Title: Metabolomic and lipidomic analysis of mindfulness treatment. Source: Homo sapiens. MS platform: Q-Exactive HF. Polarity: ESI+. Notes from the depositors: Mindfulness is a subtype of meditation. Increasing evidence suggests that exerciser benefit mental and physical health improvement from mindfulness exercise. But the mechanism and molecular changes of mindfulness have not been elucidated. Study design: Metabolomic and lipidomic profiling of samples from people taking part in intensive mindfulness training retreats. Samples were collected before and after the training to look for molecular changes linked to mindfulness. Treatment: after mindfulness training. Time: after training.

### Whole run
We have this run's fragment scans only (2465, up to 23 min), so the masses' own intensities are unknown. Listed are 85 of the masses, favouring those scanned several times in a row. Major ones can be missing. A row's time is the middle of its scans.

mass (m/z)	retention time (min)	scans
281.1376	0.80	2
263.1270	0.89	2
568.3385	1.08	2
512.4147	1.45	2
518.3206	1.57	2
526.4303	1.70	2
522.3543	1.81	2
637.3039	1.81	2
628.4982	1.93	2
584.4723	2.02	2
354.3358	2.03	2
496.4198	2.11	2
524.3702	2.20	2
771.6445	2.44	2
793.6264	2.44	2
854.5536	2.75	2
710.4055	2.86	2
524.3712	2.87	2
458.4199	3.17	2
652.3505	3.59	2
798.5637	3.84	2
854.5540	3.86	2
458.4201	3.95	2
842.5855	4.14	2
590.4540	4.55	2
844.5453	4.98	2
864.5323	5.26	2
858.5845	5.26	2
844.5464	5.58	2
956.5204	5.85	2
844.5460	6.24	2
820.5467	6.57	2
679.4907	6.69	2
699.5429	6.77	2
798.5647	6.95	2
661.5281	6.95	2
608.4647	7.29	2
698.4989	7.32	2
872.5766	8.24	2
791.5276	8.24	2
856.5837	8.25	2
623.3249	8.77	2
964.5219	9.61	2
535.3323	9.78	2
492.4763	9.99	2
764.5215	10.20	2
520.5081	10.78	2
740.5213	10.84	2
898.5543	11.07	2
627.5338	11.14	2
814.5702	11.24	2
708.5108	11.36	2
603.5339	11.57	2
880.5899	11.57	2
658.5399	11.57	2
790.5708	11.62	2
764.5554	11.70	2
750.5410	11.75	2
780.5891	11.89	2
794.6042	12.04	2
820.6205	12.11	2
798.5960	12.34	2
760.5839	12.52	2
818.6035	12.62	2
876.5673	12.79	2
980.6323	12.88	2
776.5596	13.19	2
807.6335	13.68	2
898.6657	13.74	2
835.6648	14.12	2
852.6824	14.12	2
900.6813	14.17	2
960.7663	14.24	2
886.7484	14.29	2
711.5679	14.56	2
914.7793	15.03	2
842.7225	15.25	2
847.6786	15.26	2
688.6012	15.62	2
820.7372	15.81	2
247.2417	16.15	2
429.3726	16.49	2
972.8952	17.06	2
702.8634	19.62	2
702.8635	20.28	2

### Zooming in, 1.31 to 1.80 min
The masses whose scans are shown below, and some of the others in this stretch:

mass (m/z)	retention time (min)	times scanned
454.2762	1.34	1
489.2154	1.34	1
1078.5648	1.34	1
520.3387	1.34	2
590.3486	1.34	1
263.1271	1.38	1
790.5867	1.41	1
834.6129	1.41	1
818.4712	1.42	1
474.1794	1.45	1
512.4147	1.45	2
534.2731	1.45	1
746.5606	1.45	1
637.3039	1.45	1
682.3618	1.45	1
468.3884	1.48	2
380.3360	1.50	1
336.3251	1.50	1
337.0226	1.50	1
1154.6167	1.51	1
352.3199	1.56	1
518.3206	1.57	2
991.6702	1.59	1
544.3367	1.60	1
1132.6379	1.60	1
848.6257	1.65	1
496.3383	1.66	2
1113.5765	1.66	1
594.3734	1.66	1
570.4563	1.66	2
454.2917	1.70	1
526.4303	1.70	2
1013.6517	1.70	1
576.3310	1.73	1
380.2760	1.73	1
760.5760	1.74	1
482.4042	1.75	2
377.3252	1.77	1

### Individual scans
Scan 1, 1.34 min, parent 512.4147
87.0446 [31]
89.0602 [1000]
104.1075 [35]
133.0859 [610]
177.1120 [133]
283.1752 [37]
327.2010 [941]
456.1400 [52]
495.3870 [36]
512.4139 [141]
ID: Likely formula C26H54O8 ([M+NH4]+, ion C26H58NO8+). Estimated probability 0.96. Likely class: Organooxygen compounds.
Assigned peaks:
- 512.4139 precursor
- 327.2010 C14H31O8+ loss of C12H27N
- 177.1120 C8H17O4+
- 133.0859 C6H13O3+
- 89.0602 C4H9O2+

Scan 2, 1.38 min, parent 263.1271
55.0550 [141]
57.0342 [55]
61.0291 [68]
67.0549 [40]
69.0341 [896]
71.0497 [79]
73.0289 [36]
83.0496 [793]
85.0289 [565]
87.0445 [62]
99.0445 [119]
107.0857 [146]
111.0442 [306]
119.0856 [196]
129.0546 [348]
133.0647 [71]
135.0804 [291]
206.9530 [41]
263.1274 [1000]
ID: The ion is C15H19O4+. Estimated probability 0.97.
Assigned peaks:
- 263.1274 precursor
- 135.0804 C9H11O+ loss of C6H8O3
- 133.0647 C9H9O+ loss of C6H10O3
- 129.0546 C6H9O3+ loss of C9H10O
- 119.0856 C9H11+ loss of C6H8O4
- 111.0442 C6H7O2+ loss of C9H12O2
- 107.0857 C8H11+ loss of C7H8O4
- 99.0445 C5H7O2+ loss of C10H12O2
- 87.0445 C4H7O2+ loss of C11H12O2
- 85.0289 C4H5O2+ loss of C11H14O2
- 83.0496 C5H7O+ loss of C10H12O3
- 73.0289 C3H5O2+ loss of C12H14O2
- 71.0497 C4H7O+ loss of C11H12O3
- 69.0341 C4H5O+ loss of C11H14O3
- 67.0549 C5H7+ loss of C10H12O4
- 61.0291 C2H5O2+
- 57.0342 C3H5O+
- 55.0550 C4H7+

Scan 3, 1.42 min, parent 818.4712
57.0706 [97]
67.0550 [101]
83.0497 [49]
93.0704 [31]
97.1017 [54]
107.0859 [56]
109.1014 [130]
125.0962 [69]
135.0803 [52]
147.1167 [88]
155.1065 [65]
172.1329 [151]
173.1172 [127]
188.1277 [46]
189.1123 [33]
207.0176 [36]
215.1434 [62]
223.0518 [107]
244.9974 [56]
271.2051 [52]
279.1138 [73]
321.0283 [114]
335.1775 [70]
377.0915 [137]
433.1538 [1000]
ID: Low-mass fragments fit 147.1167 C11H15+, 109.1014 C8H13+, 107.0859 C8H11+, 97.1017 C7H13+, 67.0550 C5H7+, 57.0706 C4H9+.

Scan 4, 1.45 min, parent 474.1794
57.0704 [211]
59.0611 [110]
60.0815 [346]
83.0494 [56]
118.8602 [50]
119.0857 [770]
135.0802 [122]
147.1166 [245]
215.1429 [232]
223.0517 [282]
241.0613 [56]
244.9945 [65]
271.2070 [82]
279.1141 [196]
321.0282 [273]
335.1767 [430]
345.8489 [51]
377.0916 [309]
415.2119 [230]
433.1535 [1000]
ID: Low-mass fragments fit 147.1166 C11H15+, 119.0857 C9H11+, 83.0494 C5H7O+, 60.0815 C3H10N+, 59.0611 C2H7N2+, 57.0704 C4H9+. Ranked ion formulas (unconfirmed): C21H32NO9S+ 0.10.

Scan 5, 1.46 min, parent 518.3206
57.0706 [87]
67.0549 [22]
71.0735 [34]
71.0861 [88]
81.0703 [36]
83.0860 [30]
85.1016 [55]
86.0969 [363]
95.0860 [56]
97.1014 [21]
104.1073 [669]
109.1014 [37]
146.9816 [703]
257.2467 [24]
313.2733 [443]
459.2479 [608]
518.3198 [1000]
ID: Lipid LPC 16:0 (C24H50NO7P, [M+Na]+), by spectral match. Compound class: lysophosphatidylcholine.
Assigned peaks:
- 518.3198 precursor
- 459.2479 C21H41NaO7P+ loss of C3H9N
- 313.2733 C19H37O3+
- 146.9816 C2H5NaO4P+
- 109.1014 C8H13+
- 104.1073 C5H14NO+
- 97.1014 C7H13+
- 95.0860 C7H11+
- 86.0969 C5H12N+
- 85.1016 C6H13+
- 83.0860 C6H11+
- 81.0703 C6H9+
- 71.0861 C5H11+
- 67.0549 C5H7+
- 57.0706 C4H9+

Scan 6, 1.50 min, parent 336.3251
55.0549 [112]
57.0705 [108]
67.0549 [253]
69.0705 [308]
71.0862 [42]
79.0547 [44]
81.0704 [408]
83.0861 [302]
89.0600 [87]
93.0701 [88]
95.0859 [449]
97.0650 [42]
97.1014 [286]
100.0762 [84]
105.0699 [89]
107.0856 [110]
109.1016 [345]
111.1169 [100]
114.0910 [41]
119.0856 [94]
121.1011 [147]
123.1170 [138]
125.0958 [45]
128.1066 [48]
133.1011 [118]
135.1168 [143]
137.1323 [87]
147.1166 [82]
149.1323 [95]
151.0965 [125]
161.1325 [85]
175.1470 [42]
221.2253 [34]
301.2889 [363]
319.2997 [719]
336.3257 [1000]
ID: The ion is C22H42NO+. Estimated probability 0.99.
Assigned peaks:
- 336.3257 precursor
- 319.2997 C22H39O+ loss of NH3
- 301.2889 C22H37+ loss of H2O + NH3
- 161.1325 C12H17+
- 149.1323 C11H17+ loss of C11H25NO
- 147.1166 C11H15+
- 137.1323 C10H17+ loss of C12H25NO
- 135.1168 C10H15+
- 133.1011 C10H13+
- 128.1066 C7H14NO+
- 125.0958 C8H13O+
- 123.1170 C9H15+
- 121.1011 C9H13+
- 119.0856 C9H11+
- 114.0910 C6H12NO+
- 111.1169 C8H15+
- 109.1016 C8H13+
- 107.0856 C8H11+
- 105.0699 C8H9+
- 100.0762 C5H10NO+
- 97.1014 C7H13+
- 97.0650 C6H9O+
- 95.0859 C7H11+
- 93.0701 C7H9+
- 83.0861 C6H11+
- 81.0704 C6H9+
- 79.0547 C6H7+
- 71.0862 C5H11+
- 69.0705 C5H9+
- 67.0549 C5H7+
- 57.0705 C4H9+
- 55.0549 C4H7+

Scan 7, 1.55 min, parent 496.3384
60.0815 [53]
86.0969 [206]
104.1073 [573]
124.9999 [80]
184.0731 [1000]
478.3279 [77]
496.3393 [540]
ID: Lipid: LPC 16:0 (C24H50NO7P, [M+H]+). The spectrum gives chain length, not branching or attachment site.
Assigned peaks:
- 496.3393 precursor
- 184.0731 C5H15NO4P+
- 124.9999 C2H6O4P+
- 104.1073 C5H14NO+
- 86.0969 C5H12N+
- 60.0815 C3H10N+

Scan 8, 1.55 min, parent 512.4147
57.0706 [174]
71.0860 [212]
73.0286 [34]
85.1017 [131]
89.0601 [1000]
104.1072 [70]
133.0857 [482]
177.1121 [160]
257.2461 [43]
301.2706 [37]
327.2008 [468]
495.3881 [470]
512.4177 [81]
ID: Likely formula C26H54O8 ([M+NH4]+, ion C26H58NO8+). Estimated probability 0.91. Likely class: Organooxygen compounds.
Assigned peaks:
- 512.4177 precursor
- 177.1121 C8H17O4+
- 133.0857 C6H13O3+
- 89.0601 C4H9O2+
- 85.1017 C6H13+
- 71.0860 C5H11+
- 57.0706 C4H9+

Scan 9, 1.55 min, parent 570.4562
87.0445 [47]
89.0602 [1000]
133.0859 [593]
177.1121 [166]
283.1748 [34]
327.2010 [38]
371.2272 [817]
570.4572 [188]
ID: Likely formula C29H60O9 ([M+NH4]+, ion C29H64NO9+). Estimated probability 0.95. Likely class: Organooxygen compounds.
Assigned peaks:
- 570.4572 precursor
- 371.2272 C16H35O9+ loss of C13H29N
- 177.1121 C8H17O4+
- 133.0859 C6H13O3+
- 89.0602 C4H9O2+
- 87.0445 C4H7O2+
Ranked candidates for C29H60O9 [M+NH4]+:
- 0.26 CCCCCCCCCCCC(C)OCCOCCOCCOCCOCCOCCOCCOCCO
- 0.14 CCCCCCCCCCCCCOCCOCCOCCOCCOCCOCCOCCOCCO
- 0.04 CCCCCCCCCCC(CC)OCCOCCOCCOCCOCCOCCOCCOCCO (in silico)
- 0.03 CCCCCCC(CCCCCC)OCCOCCOCCOCCOCCOCCOCCOCCO (in silico)
- 0.53 other

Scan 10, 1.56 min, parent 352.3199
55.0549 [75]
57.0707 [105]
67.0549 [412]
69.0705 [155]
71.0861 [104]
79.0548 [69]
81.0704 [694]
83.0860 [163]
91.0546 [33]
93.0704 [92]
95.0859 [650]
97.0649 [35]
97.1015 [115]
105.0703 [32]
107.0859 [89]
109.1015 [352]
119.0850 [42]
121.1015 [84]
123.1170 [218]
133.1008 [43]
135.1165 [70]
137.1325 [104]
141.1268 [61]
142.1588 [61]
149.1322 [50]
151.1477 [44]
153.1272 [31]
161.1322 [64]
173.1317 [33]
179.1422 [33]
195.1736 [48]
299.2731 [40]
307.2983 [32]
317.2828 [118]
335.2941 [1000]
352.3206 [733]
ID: The ion is C22H42NO2+. Estimated probability 1.00.
Assigned peaks:
- 352.3206 precursor
- 335.2941 C22H39O2+ loss of NH3
- 299.2731 C22H35+ loss of 2 H2O + NH3
- 161.1322 C12H17+
- 151.1477 C11H19+
- 149.1322 C11H17+
- 142.1588 C9H20N+
- 137.1325 C10H17+
- 135.1165 C10H15+
- 133.1008 C10H13+
- 123.1170 C9H15+
- 121.1015 C9H13+
- 119.0850 C9H11+
- 109.1015 C8H13+
- 107.0859 C8H11+
- 97.1015 C7H13+
- 95.0859 C7H11+
- 93.0704 C7H9+
- 83.0860 C6H11+
- 81.0704 C6H9+
- 79.0548 C6H7+
- 71.0861 C5H11+
- 69.0705 C5H9+
- 67.0549 C5H7+
- 57.0707 C4H9+
- 55.0549 C4H7+

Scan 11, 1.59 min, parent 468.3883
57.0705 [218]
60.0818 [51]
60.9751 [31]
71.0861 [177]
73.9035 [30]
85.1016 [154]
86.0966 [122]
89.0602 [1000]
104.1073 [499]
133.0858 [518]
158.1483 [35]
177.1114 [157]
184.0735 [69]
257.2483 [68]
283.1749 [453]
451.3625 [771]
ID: The ion is C24H54NO7+. Estimated probability 0.91. Likely class: Organooxygen compounds.
Assigned peaks:
- 451.3625 C24H51O7+ loss of NH3
- 283.1749 C12H27O7+ loss of C12H27N
- 257.2483 C16H33O2+
- 85.1016 C6H13+
- 71.0861 C5H11+
- 57.0705 C4H9+

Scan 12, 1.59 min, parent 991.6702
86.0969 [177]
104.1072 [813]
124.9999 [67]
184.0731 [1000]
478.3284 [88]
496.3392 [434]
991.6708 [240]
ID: Comes out with scan 5, and together they fit one molecule, C24H50NO7P, as [M+Na]+ there and [2M+H]+ here. So this ion is probably C48H101N2O14P2+.
Assigned peaks:
- 991.6708 precursor
- 478.3284 C24H49NO6P+
- 184.0731 C5H15NO4P+
- 124.9999 C2H6O4P+
- 104.1072 C5H14NO+
- 86.0969 C5H12N+

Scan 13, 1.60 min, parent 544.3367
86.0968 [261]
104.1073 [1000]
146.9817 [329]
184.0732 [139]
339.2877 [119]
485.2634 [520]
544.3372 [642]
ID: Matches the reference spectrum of LPC 18:1: C26H52NO7P, ion [M+Na]+. (lysophosphatidylcholine).
Assigned peaks:
- 544.3372 precursor
- 485.2634 C23H43NaO7P+ loss of C3H9N
- 339.2877 C19H40NaO3+
- 146.9817 C2H5NaO4P+
- 104.1073 C5H14NO+
- 86.0968 C5H12N+

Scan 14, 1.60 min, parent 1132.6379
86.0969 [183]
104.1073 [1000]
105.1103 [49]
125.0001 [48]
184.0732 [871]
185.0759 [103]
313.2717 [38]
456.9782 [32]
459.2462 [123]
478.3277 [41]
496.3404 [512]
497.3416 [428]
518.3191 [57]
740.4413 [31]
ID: Low-mass fragments fit 104.1073 C5H14NO+, 86.0969 C5H12N+. Often a marker: 104.1073 (choline); isomers are possible.

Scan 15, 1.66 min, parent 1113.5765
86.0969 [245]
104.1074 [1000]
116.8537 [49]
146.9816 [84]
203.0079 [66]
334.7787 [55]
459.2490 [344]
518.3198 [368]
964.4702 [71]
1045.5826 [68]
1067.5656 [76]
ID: Low-mass fragments fit 104.1074 C5H14NO+, 86.0969 C5H12N+. Often a marker: 104.1074 (choline), 86.0969 (leucine or isoleucine immonium); isomers are possible.

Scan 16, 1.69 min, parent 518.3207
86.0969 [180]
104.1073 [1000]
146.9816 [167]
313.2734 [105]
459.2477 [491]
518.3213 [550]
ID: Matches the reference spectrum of LPC 16:0: C24H50NO7P, ion [M+Na]+. Class: lysophosphatidylcholine.
Assigned peaks:
- 518.3213 precursor
- 459.2477 C21H41NaO7P+ loss of C3H9N
- 313.2734 C19H37O3+
- 146.9816 C2H5NaO4P+
- 104.1073 C5H14NO+
- 86.0969 C5H12N+

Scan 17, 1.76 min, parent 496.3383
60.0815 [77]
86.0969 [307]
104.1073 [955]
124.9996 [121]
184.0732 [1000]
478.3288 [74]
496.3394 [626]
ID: Level 3: LPC 16:0 | C24H50NO7P | [M+H]+.
Assigned peaks:
- 496.3394 precursor
- 478.3288 C24H49NO6P+ loss of H2O
- 184.0732 C5H15NO4P+
- 124.9996 C2H6O4P+
- 104.1073 C5H14NO+
- 86.0969 C5H12N+
- 60.0815 C3H10N+

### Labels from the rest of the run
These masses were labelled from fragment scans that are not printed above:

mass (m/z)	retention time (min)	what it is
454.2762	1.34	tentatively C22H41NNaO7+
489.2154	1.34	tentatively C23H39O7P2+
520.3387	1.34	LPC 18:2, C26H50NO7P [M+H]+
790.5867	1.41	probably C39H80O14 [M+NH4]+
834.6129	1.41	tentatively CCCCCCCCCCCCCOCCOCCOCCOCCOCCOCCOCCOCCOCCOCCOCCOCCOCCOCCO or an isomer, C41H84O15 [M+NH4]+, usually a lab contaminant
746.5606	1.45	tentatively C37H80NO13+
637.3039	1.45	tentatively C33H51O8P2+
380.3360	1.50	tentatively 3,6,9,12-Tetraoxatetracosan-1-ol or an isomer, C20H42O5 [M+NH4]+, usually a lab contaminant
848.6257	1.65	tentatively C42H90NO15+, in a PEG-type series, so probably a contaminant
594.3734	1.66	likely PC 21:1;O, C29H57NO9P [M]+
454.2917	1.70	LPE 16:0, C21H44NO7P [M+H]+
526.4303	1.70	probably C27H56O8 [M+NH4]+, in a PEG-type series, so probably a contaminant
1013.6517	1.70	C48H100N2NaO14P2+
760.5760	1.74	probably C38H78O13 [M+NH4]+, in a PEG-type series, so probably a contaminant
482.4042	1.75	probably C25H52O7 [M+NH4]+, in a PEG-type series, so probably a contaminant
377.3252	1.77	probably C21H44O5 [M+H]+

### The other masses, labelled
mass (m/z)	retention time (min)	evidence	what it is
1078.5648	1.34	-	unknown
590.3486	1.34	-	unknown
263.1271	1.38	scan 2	C15H19O4+
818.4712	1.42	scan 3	unknown
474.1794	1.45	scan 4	unknown
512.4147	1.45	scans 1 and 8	probably C26H54O8 [M+NH4]+, in a PEG-type series, so probably a contaminant
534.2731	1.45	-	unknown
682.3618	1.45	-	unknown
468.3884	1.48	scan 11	C24H54NO7+, in a PEG-type series, so probably a contaminant
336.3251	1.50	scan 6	C22H42NO+
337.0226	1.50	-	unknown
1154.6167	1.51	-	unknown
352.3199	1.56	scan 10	C22H42NO2+
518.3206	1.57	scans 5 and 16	putatively LPC 16:0, C24H50NO7P [M+Na]+
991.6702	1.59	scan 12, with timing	probably [2M+H]+ of the molecule that gives 518.3206 (putatively LPC 16:0)
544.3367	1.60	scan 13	putatively LPC 18:1, C26H52NO7P [M+Na]+
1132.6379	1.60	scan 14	unknown
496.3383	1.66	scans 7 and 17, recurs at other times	LPC 16:0, C24H50NO7P [M+H]+ (perhaps background, or a peak's tail)
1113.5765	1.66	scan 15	unknown
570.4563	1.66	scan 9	probably C29H60O9 [M+NH4]+, in a PEG-type series, so probably a contaminant
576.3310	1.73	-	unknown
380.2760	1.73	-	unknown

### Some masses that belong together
- At 1.57 min, 2 masses probably come from one molecule, putatively LPC 16:0 (C24H50NO7P): 518.3206 [M+Na]+ and 991.6702 [2M+H]+.